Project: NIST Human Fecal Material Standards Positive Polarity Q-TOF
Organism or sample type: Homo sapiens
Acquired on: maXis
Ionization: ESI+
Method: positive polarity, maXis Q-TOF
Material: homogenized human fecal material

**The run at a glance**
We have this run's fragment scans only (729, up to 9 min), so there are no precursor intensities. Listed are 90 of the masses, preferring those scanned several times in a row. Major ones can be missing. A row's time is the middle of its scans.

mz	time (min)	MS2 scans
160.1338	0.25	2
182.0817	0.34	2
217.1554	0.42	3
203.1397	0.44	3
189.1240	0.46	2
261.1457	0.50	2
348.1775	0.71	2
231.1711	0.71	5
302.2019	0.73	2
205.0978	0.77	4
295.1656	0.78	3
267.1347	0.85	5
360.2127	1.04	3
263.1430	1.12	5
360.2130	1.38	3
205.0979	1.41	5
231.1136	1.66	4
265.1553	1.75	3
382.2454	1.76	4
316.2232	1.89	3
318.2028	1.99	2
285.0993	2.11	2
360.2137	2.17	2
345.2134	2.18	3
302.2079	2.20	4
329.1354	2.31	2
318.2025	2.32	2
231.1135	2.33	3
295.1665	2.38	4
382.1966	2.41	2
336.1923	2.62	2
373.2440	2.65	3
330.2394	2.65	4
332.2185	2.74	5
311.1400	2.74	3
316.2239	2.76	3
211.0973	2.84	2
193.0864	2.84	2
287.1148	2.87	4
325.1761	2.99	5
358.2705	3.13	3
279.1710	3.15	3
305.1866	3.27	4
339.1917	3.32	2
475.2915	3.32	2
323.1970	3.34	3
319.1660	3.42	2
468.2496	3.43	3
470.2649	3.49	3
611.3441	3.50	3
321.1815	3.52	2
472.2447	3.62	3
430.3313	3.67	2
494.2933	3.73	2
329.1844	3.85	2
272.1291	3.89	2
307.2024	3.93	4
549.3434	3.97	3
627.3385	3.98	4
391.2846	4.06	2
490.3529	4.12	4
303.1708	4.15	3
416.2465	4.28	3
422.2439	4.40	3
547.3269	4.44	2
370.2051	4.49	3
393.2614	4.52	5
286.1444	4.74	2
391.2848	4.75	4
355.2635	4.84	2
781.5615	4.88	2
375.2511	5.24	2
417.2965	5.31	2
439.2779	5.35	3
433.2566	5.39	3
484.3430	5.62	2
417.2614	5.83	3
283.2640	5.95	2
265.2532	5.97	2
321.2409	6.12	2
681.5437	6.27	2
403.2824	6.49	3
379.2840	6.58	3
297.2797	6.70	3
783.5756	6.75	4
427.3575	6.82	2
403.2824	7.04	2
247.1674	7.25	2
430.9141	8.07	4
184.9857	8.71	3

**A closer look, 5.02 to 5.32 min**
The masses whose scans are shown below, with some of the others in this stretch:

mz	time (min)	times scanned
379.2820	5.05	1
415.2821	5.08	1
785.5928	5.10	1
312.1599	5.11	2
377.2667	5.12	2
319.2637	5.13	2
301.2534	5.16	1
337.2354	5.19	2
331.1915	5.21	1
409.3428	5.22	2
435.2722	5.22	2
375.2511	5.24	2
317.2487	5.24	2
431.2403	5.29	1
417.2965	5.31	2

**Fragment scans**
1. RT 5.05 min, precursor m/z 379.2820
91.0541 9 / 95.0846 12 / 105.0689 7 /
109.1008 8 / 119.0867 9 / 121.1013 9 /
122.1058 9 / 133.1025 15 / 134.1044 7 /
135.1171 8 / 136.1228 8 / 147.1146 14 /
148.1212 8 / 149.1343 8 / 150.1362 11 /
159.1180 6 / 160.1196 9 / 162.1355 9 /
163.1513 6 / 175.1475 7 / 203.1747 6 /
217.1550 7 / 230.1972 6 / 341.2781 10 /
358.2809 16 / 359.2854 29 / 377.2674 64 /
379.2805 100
Ion formula probably C21H40NaO4+. A better scan would help confirm this.

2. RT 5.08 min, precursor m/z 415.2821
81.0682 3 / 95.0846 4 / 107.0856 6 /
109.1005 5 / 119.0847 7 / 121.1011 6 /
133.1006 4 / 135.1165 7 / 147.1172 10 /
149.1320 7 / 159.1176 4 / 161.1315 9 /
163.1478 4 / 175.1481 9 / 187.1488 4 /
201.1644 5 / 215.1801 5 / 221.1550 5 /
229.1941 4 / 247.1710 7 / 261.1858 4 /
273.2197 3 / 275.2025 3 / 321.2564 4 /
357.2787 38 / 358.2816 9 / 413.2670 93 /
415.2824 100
Composition C24H40NaO4+; not identified further.

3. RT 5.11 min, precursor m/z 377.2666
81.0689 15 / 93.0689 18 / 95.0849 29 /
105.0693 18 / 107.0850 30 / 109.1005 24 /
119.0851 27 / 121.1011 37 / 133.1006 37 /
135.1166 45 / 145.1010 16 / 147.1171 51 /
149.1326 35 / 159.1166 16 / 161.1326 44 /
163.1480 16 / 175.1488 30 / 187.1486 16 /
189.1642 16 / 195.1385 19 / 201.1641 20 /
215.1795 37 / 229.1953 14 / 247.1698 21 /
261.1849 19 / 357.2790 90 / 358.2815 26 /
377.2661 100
Ion formula probably C23H37O4+.
Peak formulas, by exact mass: 377.2661 C23H37O4+ (precursor) | 261.1849 C17H25O2+ (loss of C6H12O2) | 247.1698 C16H23O2+ (loss of C7H14O2) | 229.1953 C17H25+ (loss of C6H12O4) | 215.1795 C16H23+ (loss of C7H14O4) | 201.1641 C15H21+ (loss of C8H16O4) | 195.1385 C12H19O2+ (loss of C11H18O2) | 189.1642 C14H21+ (loss of C9H16O4) | 187.1486 C14H19+ (loss of C9H18O4) | 175.1488 C13H19+ | 163.1480 C12H19+ | 161.1326 C12H17+ | 159.1166 C12H15+ | 149.1326 C11H17+ | 147.1171 C11H15+ | 145.1010 C11H13+ | 135.1166 C10H15+ | 133.1006 C10H13+ | 121.1011 C9H13+ | 119.0851 C9H11+ | 109.1005 C8H13+ | 107.0850 C8H11+ | 105.0693 C8H9+ | 95.0849 C7H11+ | 93.0689 C7H9+ | 81.0689 C6H9+

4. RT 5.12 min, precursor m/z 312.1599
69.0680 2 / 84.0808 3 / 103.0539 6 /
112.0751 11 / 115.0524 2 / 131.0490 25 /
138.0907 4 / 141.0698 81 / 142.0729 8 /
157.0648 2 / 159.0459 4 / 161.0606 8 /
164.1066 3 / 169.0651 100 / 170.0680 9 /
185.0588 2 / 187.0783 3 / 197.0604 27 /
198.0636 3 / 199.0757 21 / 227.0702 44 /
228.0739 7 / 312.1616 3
Likely Piperettine, O=C(C=CC=CC=Cc1ccc2c(c1)OCO2)N1CCCCC1 (C19H21NO3, [M+H]+). Class: Benzodioxoles.
Structure candidates for C19H21NO3 [M+H]+, most likely first: Piperettine, O=C(C=CC=CC=Cc1ccc2c(c1)OCO2)N1CCCCC1, p=0.71 | none of these, p=0.29
Peak formulas, by exact mass: 312.1616 C19H22NO3+ (precursor) | 227.0702 C14H11O3+ (piece *C(=O)C=CC=CC=Cc1ccc2c(c1)OCO2) | 199.0757 C13H11O2+ (piece *C=CC=CC=Cc1ccc2c(c1)OCO2) | 197.0604 C13H9O2+ (loss of C6H13NO) | 169.0651 C12H9O+ (loss of C7H13NO2) | 161.0606 C10H9O2+ (loss of C9H13NO) | 141.0698 C11H9+ (loss of C8H13NO3) | 138.0907 C8H12NO+ (piece *C=CC(=O)N1CCCCC1) | 131.0490 C9H7O+ (loss of C10H15NO2) | 112.0751 C6H10NO+ (piece *C(=O)N1CCCCC1) | 103.0539 C8H7+

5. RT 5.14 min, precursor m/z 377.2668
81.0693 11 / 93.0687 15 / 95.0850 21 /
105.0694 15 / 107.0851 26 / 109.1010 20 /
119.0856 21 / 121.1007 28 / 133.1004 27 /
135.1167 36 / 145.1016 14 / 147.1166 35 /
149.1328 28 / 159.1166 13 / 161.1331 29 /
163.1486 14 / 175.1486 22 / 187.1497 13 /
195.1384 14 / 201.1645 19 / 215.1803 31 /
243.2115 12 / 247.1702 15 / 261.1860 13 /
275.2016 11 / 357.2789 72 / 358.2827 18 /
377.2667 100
Ion formula probably C23H37O4+.
Peak formulas, by exact mass: 377.2667 C23H37O4+ (precursor) | 275.2016 C18H27O2+ (loss of C5H10O2) | 261.1860 C17H25O2+ (loss of C6H12O2) | 247.1702 C16H23O2+ (loss of C7H14O2) | 243.2115 C18H27+ (loss of C5H10O4) | 215.1803 C16H23+ (loss of C7H14O4) | 201.1645 C15H21+ (loss of C8H16O4) | 195.1384 C12H19O2+ (loss of C11H18O2) | 175.1486 C13H19+ | 163.1486 C12H19+ | 161.1331 C12H17+ | 159.1166 C12H15+ | 149.1328 C11H17+ | 147.1166 C11H15+ | 145.1016 C11H13+ | 135.1167 C10H15+ | 133.1004 C10H13+ | 121.1007 C9H13+ | 119.0856 C9H11+ | 109.1010 C8H13+ | 107.0851 C8H11+ | 105.0694 C8H9+ | 95.0850 C7H11+ | 93.0687 C7H9+ | 81.0693 C6H9+

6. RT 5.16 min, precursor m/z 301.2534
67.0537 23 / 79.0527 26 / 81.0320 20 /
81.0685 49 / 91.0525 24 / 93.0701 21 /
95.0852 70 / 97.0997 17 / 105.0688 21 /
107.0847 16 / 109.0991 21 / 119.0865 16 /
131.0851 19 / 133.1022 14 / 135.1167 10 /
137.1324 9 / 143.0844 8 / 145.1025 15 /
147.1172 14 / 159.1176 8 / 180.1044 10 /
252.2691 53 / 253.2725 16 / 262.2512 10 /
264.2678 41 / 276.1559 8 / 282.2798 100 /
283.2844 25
Composition C21H33O+; not identified further. A better scan would help confirm this. Some main peaks are unassigned, so the spectrum may be mixed.

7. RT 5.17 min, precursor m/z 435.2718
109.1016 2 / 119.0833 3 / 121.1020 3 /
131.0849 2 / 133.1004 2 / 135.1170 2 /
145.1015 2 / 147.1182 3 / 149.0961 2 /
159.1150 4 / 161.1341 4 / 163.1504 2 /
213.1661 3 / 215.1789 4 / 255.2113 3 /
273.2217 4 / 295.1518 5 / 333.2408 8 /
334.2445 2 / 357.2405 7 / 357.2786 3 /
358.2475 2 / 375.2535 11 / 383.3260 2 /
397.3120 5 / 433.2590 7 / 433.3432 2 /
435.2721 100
Ion formula probably C23H40NaO6+.
Peak formulas, by exact mass: 435.2721 C23H40NaO6+ (precursor) | 375.2535 C23H35O4+ | 358.2475 C21H35NaO3+• | 273.2217 C19H29O+ | 215.1789 C16H23+ | 149.0961 C10H13O+ | 145.1015 C11H13+ | 135.1170 C10H15+ | 133.1004 C10H13+ | 131.0849 C10H11+ | 121.1020 C9H13+ | 109.1016 C8H13+

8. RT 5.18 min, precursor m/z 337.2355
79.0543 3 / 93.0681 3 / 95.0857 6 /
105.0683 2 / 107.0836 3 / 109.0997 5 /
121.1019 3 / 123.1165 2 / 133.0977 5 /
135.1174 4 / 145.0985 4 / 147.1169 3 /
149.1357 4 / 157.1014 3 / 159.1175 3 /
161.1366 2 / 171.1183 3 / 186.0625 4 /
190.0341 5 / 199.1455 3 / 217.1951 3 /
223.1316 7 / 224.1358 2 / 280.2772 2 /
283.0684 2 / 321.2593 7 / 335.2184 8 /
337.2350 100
Ion formula probably C18H34NaO4+.
Peak formulas, by exact mass: 337.2350 C18H34NaO4+ (precursor) | 223.1316 C11H20NaO3+ (loss of C7H14O) | 217.1951 C16H25+ | 159.1175 C12H15+ | 157.1014 C12H13+ | 147.1169 C11H15+ | 135.1174 C10H15+ | 123.1165 C9H15+ | 121.1019 C9H13+ | 95.0857 C7H11+ | 79.0543 C6H7+

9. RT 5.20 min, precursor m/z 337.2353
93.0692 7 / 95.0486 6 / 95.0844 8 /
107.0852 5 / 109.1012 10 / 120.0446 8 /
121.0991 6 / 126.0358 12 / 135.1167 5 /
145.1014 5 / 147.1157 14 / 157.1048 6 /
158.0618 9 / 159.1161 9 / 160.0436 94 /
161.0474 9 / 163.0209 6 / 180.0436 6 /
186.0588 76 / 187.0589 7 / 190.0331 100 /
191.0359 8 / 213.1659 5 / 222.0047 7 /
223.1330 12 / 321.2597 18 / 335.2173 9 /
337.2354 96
Ion formula probably C20H33O4+. Some main peaks are unassigned, so the spectrum may be mixed.

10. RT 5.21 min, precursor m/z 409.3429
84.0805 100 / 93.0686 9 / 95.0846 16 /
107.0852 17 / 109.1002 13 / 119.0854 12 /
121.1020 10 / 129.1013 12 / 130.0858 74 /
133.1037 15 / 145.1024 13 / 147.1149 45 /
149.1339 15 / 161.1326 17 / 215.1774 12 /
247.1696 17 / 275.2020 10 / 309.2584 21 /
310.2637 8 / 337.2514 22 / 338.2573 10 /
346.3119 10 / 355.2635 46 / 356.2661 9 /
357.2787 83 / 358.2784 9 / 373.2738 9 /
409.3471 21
Tentatively the lipid FA 18:2 amide of lysine (C24H44N2O3, [M+H]+).
Peak formulas, by exact mass: 346.3119 C23H40NO+ (loss of CH5NO2) | 309.2584 C23H33+ | 161.1326 C12H17+ | 130.0858 C6H12NO2+ | 129.1013 C6H13N2O+ | 121.1020 C9H13+ | 119.0854 C9H11+ | 109.1002 C8H13+ | 107.0852 C8H11+ | 95.0846 C7H11+ | 84.0805 C5H10N+

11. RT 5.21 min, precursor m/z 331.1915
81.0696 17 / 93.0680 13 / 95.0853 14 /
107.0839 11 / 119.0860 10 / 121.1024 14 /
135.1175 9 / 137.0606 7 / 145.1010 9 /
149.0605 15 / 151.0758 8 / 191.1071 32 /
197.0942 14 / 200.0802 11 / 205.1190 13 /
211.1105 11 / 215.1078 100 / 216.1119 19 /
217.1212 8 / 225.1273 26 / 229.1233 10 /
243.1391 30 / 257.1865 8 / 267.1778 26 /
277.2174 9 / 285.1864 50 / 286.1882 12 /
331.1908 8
Tentatively Carnosol, CC(C)c1cc2c(c(O)c1O)C13CCCC(C)(C)C1CC2OC3=O (C20H26O4, [M+H]+). Class: Prenol lipids.
Structure candidates for C20H26O4 [M+H]+, most likely first: Carnosol, CC(C)c1cc2c(c(O)c1O)C13CCCC(C)(C)C1CC2OC3=O, p=0.59 | CC(C)c1cc2c(c(O)c1O)C1C3CCC(C)(C)C1CC2OC3=O, p=0.05 | CC(C)c1cc(O)c2c(c1O)C1CC3C(C)(C)CCCC23C(=O)O1, p=0.04 | CC(C)C1=CC(=O)C2=C(CCC3C(C)(C)CCCC23C(=O)O)C1=O, p=0.03 | none of these, p=0.29
Peak formulas, by exact mass: 331.1908 C20H27O4+ (precursor) | 285.1864 C19H25O2+ (loss of CH2O2) | 243.1391 C16H19O2+ (loss of C4H8O2) | 229.1233 C15H17O2+ (loss of C5H10O2) | 225.1273 C16H17O+ (loss of C4H10O3) | 217.1212 C14H17O2+ (loss of C6H10O2) | 215.1078 C14H15O2+ (loss of C6H12O2) | 211.1105 C15H15O+ (loss of C5H12O3) | 191.1071 C12H15O2+ (loss of C8H12O2) | 151.0758 C9H11O2+ (loss of C11H16O2) | 149.0605 C9H9O2+ (loss of C11H18O2) | 145.1010 C11H13+ (loss of C9H14O4) | 137.0606 C8H9O2+ (loss of C12H18O2) | 135.1175 C10H15+ (loss of C10H12O4) | 119.0860 C9H11+ | 95.0853 C7H11+ | 81.0696 C6H9+

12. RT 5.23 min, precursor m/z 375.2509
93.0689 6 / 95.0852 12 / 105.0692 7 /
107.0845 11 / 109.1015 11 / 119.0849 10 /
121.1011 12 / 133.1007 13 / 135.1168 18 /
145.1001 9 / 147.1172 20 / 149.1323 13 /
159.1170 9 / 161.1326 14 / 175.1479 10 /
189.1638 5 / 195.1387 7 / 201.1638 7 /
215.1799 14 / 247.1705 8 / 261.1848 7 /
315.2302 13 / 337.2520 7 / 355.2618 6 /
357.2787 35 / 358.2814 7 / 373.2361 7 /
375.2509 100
Ion formula probably C23H35O4+.
Peak formulas, by exact mass: 375.2509 C23H35O4+ (precursor) | 315.2302 C21H31O2+ (loss of C2H4O2) | 261.1848 C17H25O2+ (loss of C6H10O2) | 247.1705 C16H23O2+ (loss of C7H12O2) | 215.1799 C16H23+ (loss of C7H12O4) | 201.1638 C15H21+ (loss of C8H14O4) | 195.1387 C12H19O2+ (loss of C11H16O2) | 189.1638 C14H21+ (loss of C9H14O4) | 175.1479 C13H19+ | 161.1326 C12H17+ | 159.1170 C12H15+ | 149.1323 C11H17+ | 147.1172 C11H15+ | 145.1001 C11H13+ | 135.1168 C10H15+ | 133.1007 C10H13+ | 121.1011 C9H13+ | 119.0849 C9H11+ | 109.1015 C8H13+ | 107.0845 C8H11+ | 105.0692 C8H9+ | 95.0852 C7H11+ | 93.0689 C7H9+

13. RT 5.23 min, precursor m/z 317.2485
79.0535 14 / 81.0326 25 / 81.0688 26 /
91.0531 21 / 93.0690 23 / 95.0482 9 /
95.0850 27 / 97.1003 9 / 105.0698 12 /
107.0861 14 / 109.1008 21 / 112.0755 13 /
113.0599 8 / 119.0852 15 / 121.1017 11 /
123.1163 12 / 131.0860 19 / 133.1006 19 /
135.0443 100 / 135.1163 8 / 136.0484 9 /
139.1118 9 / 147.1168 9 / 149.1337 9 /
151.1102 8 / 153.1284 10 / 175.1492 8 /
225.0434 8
Ion formula probably C21H33O2+. A better scan would help confirm this.
Peak formulas, by exact mass: 147.1168 C11H15+ (loss of C10H18O2) | 139.1118 C9H15O+ (loss of C12H18O) | 135.1163 C10H15+ (loss of C11H18O2) | 135.0443 C8H7O2+ (loss of C13H26) | 133.1006 C10H13+ (loss of C11H20O2) | 131.0860 C10H11+ (loss of C11H22O2) | 123.1163 C9H15+ (loss of C12H18O2) | 121.1017 C9H13+ (loss of C12H20O2) | 119.0852 C9H11+ (loss of C12H22O2) | 113.0599 C6H9O2+ | 109.1008 C8H13+ | 107.0861 C8H11+ | 105.0698 C8H9+ | 97.1003 C7H13+ | 95.0850 C7H11+ | 95.0482 C6H7O+ | 93.0690 C7H9+ | 81.0688 C6H9+ | 81.0326 C5H5O+ | 79.0535 C6H7+

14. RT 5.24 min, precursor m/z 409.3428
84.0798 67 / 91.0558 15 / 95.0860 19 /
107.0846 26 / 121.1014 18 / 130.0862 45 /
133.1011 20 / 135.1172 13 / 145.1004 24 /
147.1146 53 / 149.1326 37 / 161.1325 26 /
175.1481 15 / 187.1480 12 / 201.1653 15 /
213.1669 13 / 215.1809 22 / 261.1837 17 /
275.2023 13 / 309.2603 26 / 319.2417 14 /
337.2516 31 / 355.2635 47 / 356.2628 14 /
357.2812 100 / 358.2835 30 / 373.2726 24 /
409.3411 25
Ion formula probably C24H45N2O3+.

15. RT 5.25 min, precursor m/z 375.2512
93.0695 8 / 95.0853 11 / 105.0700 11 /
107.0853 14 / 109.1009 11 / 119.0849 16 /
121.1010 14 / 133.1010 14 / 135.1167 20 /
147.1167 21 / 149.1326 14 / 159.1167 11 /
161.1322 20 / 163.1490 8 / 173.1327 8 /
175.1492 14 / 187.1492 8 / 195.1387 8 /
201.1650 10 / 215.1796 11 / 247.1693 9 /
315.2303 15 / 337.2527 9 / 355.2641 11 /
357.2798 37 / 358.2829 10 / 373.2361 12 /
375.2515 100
Ion formula probably C23H35O4+.
Peak formulas, by exact mass: 375.2515 C23H35O4+ (precursor) | 315.2303 C21H31O2+ (loss of C2H4O2) | 247.1693 C16H23O2+ (loss of C7H12O2) | 215.1796 C16H23+ (loss of C7H12O4) | 195.1387 C12H19O2+ (loss of C11H16O2) | 187.1492 C14H19+ (loss of C9H16O4) | 173.1327 C13H17+ | 163.1490 C12H19+ | 161.1322 C12H17+ | 159.1167 C12H15+ | 149.1326 C11H17+ | 147.1167 C11H15+ | 135.1167 C10H15+ | 133.1010 C10H13+ | 121.1010 C9H13+ | 119.0849 C9H11+ | 109.1009 C8H13+ | 107.0853 C8H11+ | 105.0700 C8H9+ | 95.0853 C7H11+ | 93.0695 C7H9+

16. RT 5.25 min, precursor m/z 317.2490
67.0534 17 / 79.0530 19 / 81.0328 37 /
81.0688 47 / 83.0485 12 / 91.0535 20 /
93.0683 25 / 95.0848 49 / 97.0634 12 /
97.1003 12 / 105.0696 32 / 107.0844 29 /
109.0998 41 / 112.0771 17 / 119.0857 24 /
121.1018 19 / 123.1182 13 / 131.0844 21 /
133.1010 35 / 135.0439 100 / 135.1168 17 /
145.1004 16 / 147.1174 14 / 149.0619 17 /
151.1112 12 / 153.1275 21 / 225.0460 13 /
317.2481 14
Composition C21H33O2+; not identified further. A better scan would help confirm this.
Structure candidates for C21H32O2 [M+H]+, most likely first: CCCCCC(=O)C=CC=CCCCCCCCc1ccco1 (in silico), p=0.10 | none of these, p=0.90
Peak formulas, by exact mass: 317.2481 C21H33O2+ (precursor) | 153.1275 C10H17O+ (loss of C11H16O) | 151.1112 C10H15O+ (loss of C11H18O) | 147.1174 C11H15+ (loss of C10H18O2) | 145.1004 C11H13+ (loss of C10H20O2) | 135.1168 C10H15+ (loss of C11H18O2) | 135.0439 C8H7O2+ (loss of C13H26) | 133.1010 C10H13+ (loss of C11H20O2) | 131.0844 C10H11+ (loss of C11H22O2) | 121.1018 C9H13+ (loss of C12H20O2) | 119.0857 C9H11+ (loss of C12H22O2) | 107.0844 C8H11+ | 105.0696 C8H9+ | 97.1003 C7H13+ | 95.0848 C7H11+ | 91.0535 C7H7+ | 83.0485 C5H7O+ | 81.0688 C6H9+ | 81.0328 C5H5O+ | 67.0534 C5H7+

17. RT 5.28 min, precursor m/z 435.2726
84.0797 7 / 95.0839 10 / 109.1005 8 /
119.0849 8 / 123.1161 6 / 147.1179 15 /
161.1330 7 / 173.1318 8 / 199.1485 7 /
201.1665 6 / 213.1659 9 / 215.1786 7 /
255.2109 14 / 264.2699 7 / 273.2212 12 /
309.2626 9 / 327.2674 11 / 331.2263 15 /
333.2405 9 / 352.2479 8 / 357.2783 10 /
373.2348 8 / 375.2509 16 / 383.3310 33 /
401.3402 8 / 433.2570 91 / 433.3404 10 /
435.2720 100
Ion formula probably C25H39O6+. A better scan would help confirm this.

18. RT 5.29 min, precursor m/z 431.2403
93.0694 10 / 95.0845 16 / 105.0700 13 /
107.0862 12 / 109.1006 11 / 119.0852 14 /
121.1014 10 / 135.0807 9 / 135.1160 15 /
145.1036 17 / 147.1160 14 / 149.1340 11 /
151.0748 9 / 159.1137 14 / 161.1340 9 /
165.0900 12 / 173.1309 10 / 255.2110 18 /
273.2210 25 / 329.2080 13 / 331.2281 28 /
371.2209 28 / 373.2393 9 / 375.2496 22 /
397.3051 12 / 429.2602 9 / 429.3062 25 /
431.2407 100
By mass alone: 147.1160 C11H15+, 135.1160 C10H15+, 135.0807 C9H11O+, 121.1014 C9H13+, 119.0852 C9H11+, 109.1006 C8H13+, 107.0862 C8H11+, 105.0700 C8H9+, 93.0694 C7H9+.

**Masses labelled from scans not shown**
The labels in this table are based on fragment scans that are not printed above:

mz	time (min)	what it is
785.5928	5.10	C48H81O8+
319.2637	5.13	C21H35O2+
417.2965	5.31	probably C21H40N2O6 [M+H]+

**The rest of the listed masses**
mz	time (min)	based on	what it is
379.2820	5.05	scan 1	tentatively C21H40NaO4+
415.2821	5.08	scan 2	probably C24H40NaO4+
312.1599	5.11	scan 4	likely Piperettine, C19H21NO3 [M+H]+
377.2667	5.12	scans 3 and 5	tentatively C23H37O4+
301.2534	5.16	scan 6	probably C21H33O+ (the spectrum may be mixed)
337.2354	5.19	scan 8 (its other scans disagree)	tentatively C18H34NaO4+
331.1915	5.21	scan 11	tentatively Carnosol, C20H26O4 [M+H]+
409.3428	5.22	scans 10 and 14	tentatively FA 18:2 amide of lysine, C24H44N2O3 [M+H]+
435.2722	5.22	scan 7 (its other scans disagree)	tentatively C23H40NaO6+
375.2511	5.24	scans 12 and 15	tentatively C23H35O4+
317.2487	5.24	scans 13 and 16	tentatively C21H33O2+
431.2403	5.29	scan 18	not assigned